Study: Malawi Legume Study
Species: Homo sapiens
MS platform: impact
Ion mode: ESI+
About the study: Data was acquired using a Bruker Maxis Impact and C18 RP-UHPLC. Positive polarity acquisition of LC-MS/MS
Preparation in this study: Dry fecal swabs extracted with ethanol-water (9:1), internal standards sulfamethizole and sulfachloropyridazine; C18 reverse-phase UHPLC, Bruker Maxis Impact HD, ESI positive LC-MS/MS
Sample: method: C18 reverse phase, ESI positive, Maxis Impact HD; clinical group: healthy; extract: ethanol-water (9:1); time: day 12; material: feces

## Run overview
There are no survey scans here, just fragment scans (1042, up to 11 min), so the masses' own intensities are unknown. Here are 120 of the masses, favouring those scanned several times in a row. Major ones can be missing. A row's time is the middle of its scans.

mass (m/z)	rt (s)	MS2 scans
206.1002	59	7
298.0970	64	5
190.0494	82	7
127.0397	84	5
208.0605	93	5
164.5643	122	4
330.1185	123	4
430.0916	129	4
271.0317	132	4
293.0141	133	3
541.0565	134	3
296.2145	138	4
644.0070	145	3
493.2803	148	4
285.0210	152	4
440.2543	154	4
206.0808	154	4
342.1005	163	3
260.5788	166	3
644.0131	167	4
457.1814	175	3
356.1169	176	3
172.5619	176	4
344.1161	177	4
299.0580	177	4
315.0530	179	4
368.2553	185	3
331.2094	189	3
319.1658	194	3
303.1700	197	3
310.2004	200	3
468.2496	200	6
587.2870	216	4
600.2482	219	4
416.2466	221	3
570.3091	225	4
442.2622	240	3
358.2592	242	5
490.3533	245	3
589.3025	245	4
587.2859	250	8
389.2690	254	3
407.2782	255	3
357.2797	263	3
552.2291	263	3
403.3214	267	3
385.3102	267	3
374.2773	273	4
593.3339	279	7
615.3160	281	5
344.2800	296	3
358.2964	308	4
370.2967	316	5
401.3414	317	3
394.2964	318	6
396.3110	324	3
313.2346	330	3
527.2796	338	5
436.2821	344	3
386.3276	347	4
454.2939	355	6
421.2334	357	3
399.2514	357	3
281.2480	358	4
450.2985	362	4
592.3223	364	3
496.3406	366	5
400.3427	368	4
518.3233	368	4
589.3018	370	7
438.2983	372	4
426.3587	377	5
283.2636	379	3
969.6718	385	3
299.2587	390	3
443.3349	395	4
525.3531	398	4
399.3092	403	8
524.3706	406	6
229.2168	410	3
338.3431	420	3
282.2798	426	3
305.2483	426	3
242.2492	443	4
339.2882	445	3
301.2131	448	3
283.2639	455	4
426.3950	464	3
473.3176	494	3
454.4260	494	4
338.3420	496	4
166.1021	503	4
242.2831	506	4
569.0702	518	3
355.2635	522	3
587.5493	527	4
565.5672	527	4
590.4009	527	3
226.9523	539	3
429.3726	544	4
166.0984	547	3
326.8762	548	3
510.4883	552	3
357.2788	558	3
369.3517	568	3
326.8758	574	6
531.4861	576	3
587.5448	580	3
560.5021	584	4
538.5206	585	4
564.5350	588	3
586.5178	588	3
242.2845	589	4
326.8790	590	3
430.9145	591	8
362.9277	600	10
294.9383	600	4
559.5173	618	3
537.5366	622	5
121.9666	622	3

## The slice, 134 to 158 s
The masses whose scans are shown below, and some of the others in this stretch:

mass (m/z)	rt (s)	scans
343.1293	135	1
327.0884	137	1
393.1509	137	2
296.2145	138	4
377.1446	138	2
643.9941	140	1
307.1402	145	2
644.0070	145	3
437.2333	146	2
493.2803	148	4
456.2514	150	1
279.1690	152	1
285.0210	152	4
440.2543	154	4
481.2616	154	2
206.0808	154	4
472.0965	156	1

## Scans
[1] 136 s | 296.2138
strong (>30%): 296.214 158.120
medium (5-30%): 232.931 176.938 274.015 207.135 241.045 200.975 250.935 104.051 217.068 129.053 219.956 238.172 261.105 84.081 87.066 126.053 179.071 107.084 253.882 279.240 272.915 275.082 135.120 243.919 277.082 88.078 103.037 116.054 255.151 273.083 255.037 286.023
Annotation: Low-mass fragments fit 104.051 C7H6N+, 84.081 C5H10N+.

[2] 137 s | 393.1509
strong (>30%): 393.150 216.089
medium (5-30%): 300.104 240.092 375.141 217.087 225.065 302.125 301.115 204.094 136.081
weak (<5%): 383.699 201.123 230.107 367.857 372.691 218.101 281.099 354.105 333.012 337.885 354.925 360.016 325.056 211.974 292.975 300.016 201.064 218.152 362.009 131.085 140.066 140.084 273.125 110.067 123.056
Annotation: C16H21N6O6+; most likely C16H20N6O6 as [M+H]+. No structure assigned. A better scan would help confirm this.
Peak formulas, by exact mass: 123.056 = C6H7N2O+; 131.085 = C10H11+; 201.123 = C9H17N2O3+ (loss of C7H4N4O3); 216.089 = C10H10N5O+ (loss of C6H11NO5); 225.065 = C13H9N2O2+ (loss of C3H12N4O4); 281.099 = C10H13N6O4+ (loss of C6H8O2); 301.115 = C11H17N4O6+ (loss of C5H4N2); 302.125 = C14H16N5O3+ (loss of C2H5NO3); 375.141 = C16H19N6O5+ (loss of H2O); 393.150 = precursor
Candidates for C16H20N6O6 [M+H]+, with the chance of each: COC(=O)NC(C(=O)OC)C(O)Cc1c(C)nc2n(C)c3nc[nH]c3c(=O)n12 (28%); something else (72%)

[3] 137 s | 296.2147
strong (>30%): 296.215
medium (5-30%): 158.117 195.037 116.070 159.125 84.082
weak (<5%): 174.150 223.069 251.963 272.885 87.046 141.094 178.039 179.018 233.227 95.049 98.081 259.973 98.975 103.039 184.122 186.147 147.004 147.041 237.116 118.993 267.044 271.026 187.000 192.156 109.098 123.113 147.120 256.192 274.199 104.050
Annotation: Low-mass fragments fit 104.050 C7H6N+, 84.082 C5H10N+.

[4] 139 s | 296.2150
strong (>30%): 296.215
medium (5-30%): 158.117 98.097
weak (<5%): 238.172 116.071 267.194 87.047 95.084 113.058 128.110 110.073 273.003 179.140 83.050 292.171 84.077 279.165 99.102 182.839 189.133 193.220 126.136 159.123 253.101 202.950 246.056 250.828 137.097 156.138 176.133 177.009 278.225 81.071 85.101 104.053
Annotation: Low-mass fragments fit 98.097 C6H12N+, 85.101 C6H13+, 83.050 C5H7O+, 81.071 C6H9+.

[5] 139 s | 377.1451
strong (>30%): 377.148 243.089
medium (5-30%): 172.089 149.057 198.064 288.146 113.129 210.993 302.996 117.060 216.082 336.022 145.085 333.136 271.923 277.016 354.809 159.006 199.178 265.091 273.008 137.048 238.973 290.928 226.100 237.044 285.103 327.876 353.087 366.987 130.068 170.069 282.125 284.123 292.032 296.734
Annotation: [M+H]+ of C17H20N4O6; best candidate, uncertain: Riboflavin, Cc1cc2nc3c(=O)[nH]c(=O)nc-3n(CC(O)C(O)C(O)CO)c2cc1C.

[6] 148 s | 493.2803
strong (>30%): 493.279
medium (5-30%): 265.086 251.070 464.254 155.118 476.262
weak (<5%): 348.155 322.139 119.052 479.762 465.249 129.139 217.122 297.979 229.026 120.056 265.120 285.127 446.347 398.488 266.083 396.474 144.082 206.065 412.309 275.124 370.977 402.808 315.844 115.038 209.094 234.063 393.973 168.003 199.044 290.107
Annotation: [M+H]+ of C28H36N4O4; a weak lead is O=C1C2c3cc(ccc3OC2c2ccc(O)cc2)C2CC(O)=NCCCN1CCCCNCCCN2 or something close to it. A better scan would help confirm this.
Peak formulas, by exact mass: 115.038 = C5H7O3+; 120.056 = C6H6N3+; 129.139 = C7H17N2+; 144.082 = C10H10N+; 155.118 = C8H15N2O+; 217.122 = C14H17O2+; 251.070 = C16H11O3+; 265.086 = C17H13O3+; 265.120 = C13H17N2O4+; 285.127 = C21H17O+; 464.254 = C27H34N3O4+ (loss of CH3N); 465.249 = C26H33N4O4+ (loss of C2H4); 493.279 = precursor
Candidates for C28H36N4O4 [M+H]+, with the chance of each: O=C1C2c3cc(ccc3OC2c2ccc(O)cc2)C2CC(O)=NCCCN1CCCCNCCCN2 (38%); O=C1CC2NCCCNCCCCN(CCCN1)C(=O)C1c3c(cccc32)OC1c1ccc(O)cc1 (11%); O=C1CC2NCCCNCCCCN(CCCN1)C(=O)C=Cc1ccc(O)c(c1)Oc1ccc2cc1 (5%); something else (46%)

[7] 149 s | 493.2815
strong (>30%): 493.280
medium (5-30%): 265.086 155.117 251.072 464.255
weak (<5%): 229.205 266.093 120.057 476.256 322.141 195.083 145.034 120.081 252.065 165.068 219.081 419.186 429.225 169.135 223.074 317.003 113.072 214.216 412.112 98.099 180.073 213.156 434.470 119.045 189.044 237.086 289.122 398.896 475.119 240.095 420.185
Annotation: [M+H]+ of C28H36N4O4; a weak lead is O=C1C2c3cc(ccc3OC2c2ccc(O)cc2)C2CC(O)=NCCCN1CCCCNCCCN2 or something close to it. A better scan would help confirm this.
Peak formulas, by exact mass: 113.072 = C5H9N2O+; 119.045 = C3H7N2O3+; 120.057 = C6H6N3+; 120.081 = C8H10N+; 155.117 = C8H15N2O+; 214.216 = C13H28NO+; 219.081 = C16H11O+; 237.086 = C11H13N2O4+; 252.065 = C15H10NO3+; 265.086 = C17H13O3+; 266.093 = C15H12N3O2+; 289.122 = C20H17O2+; 464.255 = C27H34N3O4+ (loss of CH3N); 476.256 = C28H34N3O4+ (loss of NH3); 493.280 = precursor
Candidates for C28H36N4O4 [M+H]+, with the chance of each: O=C1C2c3cc(ccc3OC2c2ccc(O)cc2)C2CC(O)=NCCCN1CCCCNCCCN2 (38%); O=C1CC2NCCCNCCCCN(CCCN1)C(=O)C1c3c(cccc32)OC1c1ccc(O)cc1 (11%); O=C1CC2NCCCNCCCCN(CCCN1)C(=O)C=Cc1ccc(O)c(c1)Oc1ccc2cc1 (5%); something else (46%)

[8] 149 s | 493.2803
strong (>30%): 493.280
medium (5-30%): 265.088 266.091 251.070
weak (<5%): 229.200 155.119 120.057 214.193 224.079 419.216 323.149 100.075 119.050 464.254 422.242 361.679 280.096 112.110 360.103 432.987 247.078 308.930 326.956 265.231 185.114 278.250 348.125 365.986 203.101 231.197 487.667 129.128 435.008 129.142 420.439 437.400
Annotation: [M+H]+ of C28H36N4O4; a weak lead is O=C1C2c3cc(ccc3OC2c2ccc(O)cc2)C2CC(O)=NCCCN1CCCCNCCCN2 or something close to it. A better scan would help confirm this.
Peak formulas, by exact mass: 100.075 = C5H10NO+; 119.050 = C8H7O+; 129.128 = C8H17O+; 155.119 = C8H15N2O+; 203.101 = C8H15N2O4+; 231.197 = C13H27O3+; 251.070 = C16H11O3+; 266.091 = C15H12N3O2+; 278.250 = C18H32NO+; 280.096 = C17H14NO3+; 323.149 = C18H19N4O2+ (loss of C10H18O2); 348.125 = C21H18NO4+ (loss of C7H19N3); 422.242 = C25H32N3O3+ (loss of C3H5NO); 464.254 = C27H34N3O4+ (loss of CH3N); 493.280 = precursor
Candidates for C28H36N4O4 [M+H]+, with the chance of each: O=C1C2c3cc(ccc3OC2c2ccc(O)cc2)C2CC(O)=NCCCN1CCCCNCCCN2 (34%); O=C1CC2NCCCNCCCCN(CCCN1)C(=O)C1c3c(cccc32)OC1c1ccc(O)cc1 (10%); O=C1CC2NCCCNCCCCN(CCCN1)C(=O)C=Cc1ccc(O)c(c1)Oc1ccc2cc1 (5%); something else (51%)

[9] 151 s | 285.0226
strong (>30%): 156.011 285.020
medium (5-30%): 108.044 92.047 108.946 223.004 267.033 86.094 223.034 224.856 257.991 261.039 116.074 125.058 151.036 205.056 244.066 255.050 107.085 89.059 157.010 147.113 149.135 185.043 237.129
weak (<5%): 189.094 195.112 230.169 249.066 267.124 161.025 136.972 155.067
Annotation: [M+H]+ of C10H9ClN4O2S; best candidate, uncertain: Sulfachloropyridazine, Nc1ccc(S(=O)(=O)Nc2ccc(Cl)nn2)cc1.
Peak formulas, by exact mass: 108.044 = C6H6NO+ (loss of C4H4ClN3OS); 156.011 = C6H6NO2S+ (loss of C4H4ClN3); 205.056 = C9H9N4S+ (loss of CHClO2); 285.020 = precursor
Candidates for C10H9ClN4O2S [M+H]+, with the chance of each: Sulfachloropyridazine, Nc1ccc(S(=O)(=O)Nc2ccc(Cl)nn2)cc1 (58%); Sulfaclozine, Nc1ccc(S(=O)(=O)Nc2cncc(Cl)n2)cc1 (21%); something else (21%)

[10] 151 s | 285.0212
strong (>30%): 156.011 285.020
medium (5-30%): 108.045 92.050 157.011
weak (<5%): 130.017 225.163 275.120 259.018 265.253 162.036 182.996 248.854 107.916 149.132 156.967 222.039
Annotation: Likely Sulfachloropyridazine, Nc1ccc(S(=O)(=O)Nc2ccc(Cl)nn2)cc1 (C10H9ClN4O2S, [M+H]+). Likely class: Benzene and substituted derivatives.
Peak formulas, by exact mass: 92.050 = C6H6N+ (loss of C4H4ClN3O2S); 108.045 = C6H6NO+ (loss of C4H4ClN3OS); 130.017 = C4H5ClN3+ (loss of C6H5NO2S); 156.011 = C6H6NO2S+ (loss of C4H4ClN3); 285.020 = precursor
Candidates for C10H9ClN4O2S [M+H]+, with the chance of each: Sulfachloropyridazine, Nc1ccc(S(=O)(=O)Nc2ccc(Cl)nn2)cc1 (87%); Sulfaclozine, Nc1ccc(S(=O)(=O)Nc2cncc(Cl)n2)cc1 (4%); something else (9%)

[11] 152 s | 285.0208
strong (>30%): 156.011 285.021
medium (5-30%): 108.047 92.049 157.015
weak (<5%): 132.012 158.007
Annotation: Likely Sulfachloropyridazine, Nc1ccc(S(=O)(=O)Nc2ccc(Cl)nn2)cc1 (C10H9ClN4O2S, [M+H]+).
Peak formulas, by exact mass: 92.049 = C6H6N+ (loss of C4H4ClN3O2S); 156.011 = C6H6NO2S+ (loss of C4H4ClN3); 285.021 = precursor
Candidates for C10H9ClN4O2S [M+H]+, with the chance of each: Sulfachloropyridazine, Nc1ccc(S(=O)(=O)Nc2ccc(Cl)nn2)cc1 (88%); Sulfaclozine, Nc1ccc(S(=O)(=O)Nc2cncc(Cl)n2)cc1 (4%); something else (8%)

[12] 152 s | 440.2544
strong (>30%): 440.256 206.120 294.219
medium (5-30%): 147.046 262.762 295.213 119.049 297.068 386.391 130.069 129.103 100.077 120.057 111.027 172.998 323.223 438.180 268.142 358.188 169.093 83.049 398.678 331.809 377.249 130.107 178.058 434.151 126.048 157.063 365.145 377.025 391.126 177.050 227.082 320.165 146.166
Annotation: C25H34N3O4+; most likely C25H33N3O4 as [M+H]+. No structure assigned.

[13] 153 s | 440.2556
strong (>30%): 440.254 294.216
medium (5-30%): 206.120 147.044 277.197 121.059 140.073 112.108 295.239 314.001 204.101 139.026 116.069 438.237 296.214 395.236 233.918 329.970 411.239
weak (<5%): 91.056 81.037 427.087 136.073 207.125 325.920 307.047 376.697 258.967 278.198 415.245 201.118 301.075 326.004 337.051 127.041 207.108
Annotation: C25H34N3O4+; most likely C25H33N3O4 as [M+H]+. No structure assigned.

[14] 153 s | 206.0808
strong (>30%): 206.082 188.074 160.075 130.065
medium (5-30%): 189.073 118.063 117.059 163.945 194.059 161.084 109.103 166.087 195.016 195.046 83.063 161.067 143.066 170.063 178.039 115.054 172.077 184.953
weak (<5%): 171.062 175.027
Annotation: C11H12NO3+; most likely C11H11NO3 as [M+H]+. No structure assigned.

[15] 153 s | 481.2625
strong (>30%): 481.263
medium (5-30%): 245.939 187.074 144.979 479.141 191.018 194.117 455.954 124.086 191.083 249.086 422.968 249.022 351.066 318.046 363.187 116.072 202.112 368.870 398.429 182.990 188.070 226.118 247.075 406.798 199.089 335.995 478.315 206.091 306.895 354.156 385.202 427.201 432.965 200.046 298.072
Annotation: The ion is C20H42NaO11+. This ion alone may not settle the call.

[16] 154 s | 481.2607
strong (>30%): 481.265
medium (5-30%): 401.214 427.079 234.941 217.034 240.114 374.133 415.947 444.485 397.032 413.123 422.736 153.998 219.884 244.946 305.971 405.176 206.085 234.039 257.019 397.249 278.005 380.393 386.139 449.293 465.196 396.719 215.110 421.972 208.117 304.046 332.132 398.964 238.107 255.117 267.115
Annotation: Best ion formula, uncertain: C20H42NaO11+. This ion alone may not settle the call.

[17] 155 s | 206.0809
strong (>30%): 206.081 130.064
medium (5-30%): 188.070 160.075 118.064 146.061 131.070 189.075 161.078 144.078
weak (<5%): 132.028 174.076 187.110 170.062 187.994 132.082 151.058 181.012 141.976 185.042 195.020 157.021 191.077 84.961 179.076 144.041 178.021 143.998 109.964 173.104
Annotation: Likely Indolelactic acid, O=C(O)C(O)Cc1c[nH]c2ccccc12 (C11H11NO3, [M+H]+).

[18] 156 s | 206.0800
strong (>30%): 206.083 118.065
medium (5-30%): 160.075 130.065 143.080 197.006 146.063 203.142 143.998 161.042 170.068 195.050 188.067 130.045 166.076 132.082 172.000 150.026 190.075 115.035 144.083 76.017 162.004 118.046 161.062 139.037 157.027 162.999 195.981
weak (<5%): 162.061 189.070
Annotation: Best ion formula, uncertain: C11H12NO3+.

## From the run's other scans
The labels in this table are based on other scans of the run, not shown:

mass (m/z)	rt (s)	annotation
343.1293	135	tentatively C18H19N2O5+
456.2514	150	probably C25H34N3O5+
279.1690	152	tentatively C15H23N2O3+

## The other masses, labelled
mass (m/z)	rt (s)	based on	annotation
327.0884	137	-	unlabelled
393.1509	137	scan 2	probably C16H20N6O6 [M+H]+
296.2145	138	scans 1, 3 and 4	unlabelled
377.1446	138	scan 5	tentatively Riboflavin, C17H20N4O6 [M+H]+
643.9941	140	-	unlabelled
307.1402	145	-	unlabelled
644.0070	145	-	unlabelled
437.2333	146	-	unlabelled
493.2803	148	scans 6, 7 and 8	tentatively O=C1C2c3cc(ccc3OC2c2ccc(O)cc2)C2CC(O)=NCCCN1CCCCNCCCN2 or an isomer, C28H36N4O4 [M+H]+
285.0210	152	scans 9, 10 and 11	likely Sulfachloropyridazine, C10H9ClN4O2S [M+H]+, often an added standard
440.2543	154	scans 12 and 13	probably C25H33N3O4 [M+H]+
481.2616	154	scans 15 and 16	probably C20H42NaO11+
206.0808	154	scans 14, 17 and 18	likely Indolelactic acid, C11H11NO3 [M+H]+
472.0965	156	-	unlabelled